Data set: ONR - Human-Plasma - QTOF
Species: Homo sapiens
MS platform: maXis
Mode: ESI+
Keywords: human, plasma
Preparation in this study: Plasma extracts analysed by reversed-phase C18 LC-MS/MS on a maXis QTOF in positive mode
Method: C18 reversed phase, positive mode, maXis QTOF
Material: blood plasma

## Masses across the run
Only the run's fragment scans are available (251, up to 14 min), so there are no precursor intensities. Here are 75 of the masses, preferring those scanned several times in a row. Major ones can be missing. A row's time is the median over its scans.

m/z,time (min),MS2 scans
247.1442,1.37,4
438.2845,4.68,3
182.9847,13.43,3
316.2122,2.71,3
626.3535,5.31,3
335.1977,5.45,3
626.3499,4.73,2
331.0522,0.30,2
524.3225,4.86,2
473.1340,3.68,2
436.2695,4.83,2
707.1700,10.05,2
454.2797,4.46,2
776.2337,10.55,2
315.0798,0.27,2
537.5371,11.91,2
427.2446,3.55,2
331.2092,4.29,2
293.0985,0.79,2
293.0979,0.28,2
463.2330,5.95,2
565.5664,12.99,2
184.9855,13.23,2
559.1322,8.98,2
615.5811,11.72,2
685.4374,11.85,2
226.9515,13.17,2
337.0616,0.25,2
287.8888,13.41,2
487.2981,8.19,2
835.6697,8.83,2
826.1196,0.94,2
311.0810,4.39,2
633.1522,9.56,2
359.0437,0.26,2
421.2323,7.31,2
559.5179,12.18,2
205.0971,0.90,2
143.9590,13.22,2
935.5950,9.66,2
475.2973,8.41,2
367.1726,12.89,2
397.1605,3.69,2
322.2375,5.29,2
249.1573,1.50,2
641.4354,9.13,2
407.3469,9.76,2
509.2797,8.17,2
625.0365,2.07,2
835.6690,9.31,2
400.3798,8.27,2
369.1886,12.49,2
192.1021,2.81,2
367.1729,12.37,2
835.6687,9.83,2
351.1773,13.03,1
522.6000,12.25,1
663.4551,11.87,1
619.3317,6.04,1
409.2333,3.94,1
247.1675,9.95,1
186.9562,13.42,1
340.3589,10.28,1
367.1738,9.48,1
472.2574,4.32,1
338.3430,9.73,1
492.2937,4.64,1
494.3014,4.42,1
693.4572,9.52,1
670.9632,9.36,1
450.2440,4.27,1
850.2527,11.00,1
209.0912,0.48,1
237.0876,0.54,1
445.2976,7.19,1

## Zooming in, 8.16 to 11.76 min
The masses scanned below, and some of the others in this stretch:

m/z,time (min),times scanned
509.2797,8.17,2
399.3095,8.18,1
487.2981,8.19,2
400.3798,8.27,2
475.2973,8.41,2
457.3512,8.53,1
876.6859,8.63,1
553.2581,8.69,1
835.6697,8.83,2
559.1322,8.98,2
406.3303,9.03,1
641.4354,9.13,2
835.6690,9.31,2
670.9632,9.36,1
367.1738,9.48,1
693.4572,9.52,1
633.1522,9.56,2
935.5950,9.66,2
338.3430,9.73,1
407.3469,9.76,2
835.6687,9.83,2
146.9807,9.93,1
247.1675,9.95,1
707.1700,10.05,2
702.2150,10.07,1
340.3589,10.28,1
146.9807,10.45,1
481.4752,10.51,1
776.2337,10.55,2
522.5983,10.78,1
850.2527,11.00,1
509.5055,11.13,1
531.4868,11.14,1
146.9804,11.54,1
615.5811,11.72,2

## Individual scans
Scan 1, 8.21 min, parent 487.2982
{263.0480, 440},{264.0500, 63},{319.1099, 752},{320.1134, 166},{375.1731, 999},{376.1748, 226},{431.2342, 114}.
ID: [M+H]+ of C29H43O4P; best candidate, uncertain: CC(C)(C)c1cc2c(c(C(C)(C)C)c1)OP(=O)(O)Oc1c(cc(C(C)(C)C)cc1C(C)(C)C)C2. Likely class: Organic phosphoric acids and derivatives.
Candidates for C29H43O4P [M+H]+, with the chance of each:
  CC(C)(C)c1cc2c(c(C(C)(C)C)c1)OP(=O)(O)Oc1c(cc(C(C)(C)C)cc1C(C)(C)C)C2 (0.52)
  CC(C)(C)c1ccc2c(C(C)(C)C)c1Cc1c(C(C)(C)C)ccc(c1C(C)(C)C)OP(=O)(O)O2 (0.04)
  COP1(=O)Oc2c(cc(C(C)(C)C)cc2C(C)(C)C)-c2cc(C(C)(C)C)cc(C(C)(C)C)c2O1 (0.04)
  CC(C)(C)c1cc2c(c(C(C)(C)C)c1)Cc1c(cc(C(C)(C)C)cc1C(C)(C)C)OP(=O)(O)O2 (0.04)
  not listed (0.36)
Peak formulas, by exact mass:
  431.2342 C25H36O4P+ loss of C4H8
  375.1731 C21H28O4P+ loss of C8H16
  319.1099 C17H20O4P+ loss of C12H24

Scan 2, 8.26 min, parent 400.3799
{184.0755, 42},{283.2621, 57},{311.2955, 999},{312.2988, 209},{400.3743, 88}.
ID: Best ion formula, uncertain: C24H50NO3+.
Candidates for C24H50NO3 [M]+, with the chance of each:
  2-hydroxyethyl-dimethyl-(2-octadecanoyloxyethyl)azanium, CCCCCCCCCCCCCCCCCC(=O)OCC[N+](C)(C)CCO (0.45)
  not listed (0.55)
Peak formulas, by exact mass:
  400.3743 C24H50NO3+ precursor
  311.2955 C20H39O2+ loss of C4H11NO
  283.2621 C18H35O2+ loss of C6H15NO

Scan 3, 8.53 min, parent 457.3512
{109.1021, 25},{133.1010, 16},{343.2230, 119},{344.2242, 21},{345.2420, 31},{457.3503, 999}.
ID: Small ions: 133.1010 C10H13+, 109.1021 C8H13+.

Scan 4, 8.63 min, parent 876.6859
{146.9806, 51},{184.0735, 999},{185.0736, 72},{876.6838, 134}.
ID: C52H95NO7P+; most likely C52H94NO7P as [M+H]+. No structure assigned. Likely class: Glycerophospholipids.
Peak formulas, by exact mass:
  876.6838 C52H95NO7P+ precursor
  184.0735 C5H15NO4P+

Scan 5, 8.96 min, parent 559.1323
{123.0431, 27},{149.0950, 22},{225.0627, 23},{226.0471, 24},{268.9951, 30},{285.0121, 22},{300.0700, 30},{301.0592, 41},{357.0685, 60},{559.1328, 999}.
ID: Likely siloxane background ion. This scan alone may not settle the call.

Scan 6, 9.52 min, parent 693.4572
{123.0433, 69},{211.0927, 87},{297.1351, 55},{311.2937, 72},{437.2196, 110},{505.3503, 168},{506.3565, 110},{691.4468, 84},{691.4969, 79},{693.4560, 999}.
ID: Best ion formula, uncertain: C37H66NaO10+.
Peak formulas, by exact mass:
  693.4560 C37H66NaO10+ precursor
  311.2937 C20H39O2+
  297.1351 C15H21O6+
  123.0433 C7H7O2+

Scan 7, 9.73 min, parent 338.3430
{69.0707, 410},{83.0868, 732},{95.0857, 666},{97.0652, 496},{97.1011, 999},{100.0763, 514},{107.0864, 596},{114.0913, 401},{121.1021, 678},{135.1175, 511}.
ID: C22H44NO+; most likely C22H43NO as [M+H]+. No structure assigned. Likely class: Fatty Acyls.
Peak formulas, by exact mass:
  135.1175 C10H15+
  121.1021 C9H13+
  114.0913 C6H12NO+
  107.0864 C8H11+
  100.0763 C5H10NO+
  97.1011 C7H13+
  97.0652 C6H9O+
  95.0857 C7H11+
  69.0707 C5H9+

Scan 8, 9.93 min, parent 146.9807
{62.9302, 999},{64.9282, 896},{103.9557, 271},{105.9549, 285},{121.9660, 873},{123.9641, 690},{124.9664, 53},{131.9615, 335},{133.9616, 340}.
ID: Likely inorganic or metal-containing ion.

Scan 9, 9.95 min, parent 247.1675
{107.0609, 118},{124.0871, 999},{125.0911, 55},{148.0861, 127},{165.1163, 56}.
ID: Best ion formula, uncertain: C12H19N6+.
Peak formulas, by exact mass:
  148.0861 C8H10N3+ loss of C4H9N3
  124.0871 C6H10N3+ loss of C6H9N3
  107.0609 C6H7N2+ loss of C6H12N4

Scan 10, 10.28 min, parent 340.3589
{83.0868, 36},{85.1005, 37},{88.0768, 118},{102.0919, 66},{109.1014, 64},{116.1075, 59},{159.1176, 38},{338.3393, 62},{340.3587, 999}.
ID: Best ion formula, uncertain: C22H46NO+.

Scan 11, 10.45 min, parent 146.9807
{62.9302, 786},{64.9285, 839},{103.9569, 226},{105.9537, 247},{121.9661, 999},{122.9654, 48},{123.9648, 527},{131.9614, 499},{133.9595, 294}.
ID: Likely inorganic or metal-containing ion.

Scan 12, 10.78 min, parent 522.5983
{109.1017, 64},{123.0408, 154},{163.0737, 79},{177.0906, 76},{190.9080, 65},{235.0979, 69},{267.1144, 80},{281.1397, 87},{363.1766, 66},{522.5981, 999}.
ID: Best ion formula, uncertain: C36H76N+.

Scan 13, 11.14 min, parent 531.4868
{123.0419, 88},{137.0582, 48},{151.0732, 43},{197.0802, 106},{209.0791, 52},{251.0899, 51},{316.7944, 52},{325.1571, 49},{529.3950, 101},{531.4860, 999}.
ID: Composition C32H64N2NaO2+; not identified further. Another ion of the same compound would help confirm this.

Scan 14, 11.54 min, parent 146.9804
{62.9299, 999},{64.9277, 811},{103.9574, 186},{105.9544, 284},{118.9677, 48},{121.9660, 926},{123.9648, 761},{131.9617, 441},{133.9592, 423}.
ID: Likely inorganic or metal-containing ion.

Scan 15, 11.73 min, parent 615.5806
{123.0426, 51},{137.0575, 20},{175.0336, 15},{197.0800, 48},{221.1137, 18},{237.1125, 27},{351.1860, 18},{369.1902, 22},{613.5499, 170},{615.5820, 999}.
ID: Composition C38H76N2NaO2+; not identified further. Another ion of the same compound would help confirm this.

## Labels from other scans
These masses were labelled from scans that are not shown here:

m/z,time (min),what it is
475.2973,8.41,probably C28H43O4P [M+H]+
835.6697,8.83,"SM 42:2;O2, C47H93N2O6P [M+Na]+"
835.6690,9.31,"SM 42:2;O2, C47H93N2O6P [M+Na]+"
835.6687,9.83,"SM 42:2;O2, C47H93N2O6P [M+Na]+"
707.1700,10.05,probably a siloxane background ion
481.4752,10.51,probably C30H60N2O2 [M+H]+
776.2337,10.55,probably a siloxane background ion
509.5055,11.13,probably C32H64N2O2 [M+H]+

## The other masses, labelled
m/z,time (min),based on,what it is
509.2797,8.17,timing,"probably [M+Na]+ of the molecule that gives 487.2981 (C29H43O4P), usually a lab contaminant"
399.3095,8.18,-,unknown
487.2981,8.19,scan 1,"tentatively CC(C)(C)c1cc2c(c(C(C)(C)C)c1)OP(=O)(O)Oc1c(cc(C(C)(C)C)cc1C(C)(C)C)C2, C29H43O4P [M+H]+, usually a lab contaminant"
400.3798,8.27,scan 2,tentatively C24H50NO3+
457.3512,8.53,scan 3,unknown
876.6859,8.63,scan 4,probably C52H94NO7P [M+H]+
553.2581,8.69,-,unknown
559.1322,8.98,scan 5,probably a siloxane background ion
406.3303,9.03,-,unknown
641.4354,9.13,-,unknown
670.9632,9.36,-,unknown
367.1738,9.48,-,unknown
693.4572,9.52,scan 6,tentatively C37H66NaO10+
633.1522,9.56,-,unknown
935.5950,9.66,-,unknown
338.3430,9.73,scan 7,probably C22H43NO [M+H]+
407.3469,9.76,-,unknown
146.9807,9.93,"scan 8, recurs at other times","probably an inorganic or metal-containing ion (perhaps background, or a peak's tail)"
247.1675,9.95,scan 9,tentatively C12H19N6+
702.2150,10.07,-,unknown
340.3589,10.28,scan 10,tentatively C22H46NO+
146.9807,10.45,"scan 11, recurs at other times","probably an inorganic or metal-containing ion (perhaps background, or a peak's tail)"
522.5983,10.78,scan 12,tentatively C36H76N+
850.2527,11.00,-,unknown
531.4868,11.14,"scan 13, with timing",probably [M+Na]+ of the molecule that gives 509.5055 (C32H64N2O2)
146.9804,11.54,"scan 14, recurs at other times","probably an inorganic or metal-containing ion (perhaps background, or a peak's tail)"
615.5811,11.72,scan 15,probably C38H76N2NaO2+

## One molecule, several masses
- At 8.19 min, 2 masses probably come from one molecule, tentatively CC(C)(C)c1cc2c(c(C(C)(C)C)c1)OP(=O)(O)Oc1c(cc(C(C)(C)C)cc1C(C)(C)C)C2 (C29H43O4P), usually a lab contaminant: 487.2981 [M+H]+ and 509.2797 [M+Na]+.
- At 11.13 min, 2 masses probably come from one molecule, C32H64N2O2: 509.5055 [M+H]+ and 531.4868 [M+Na]+.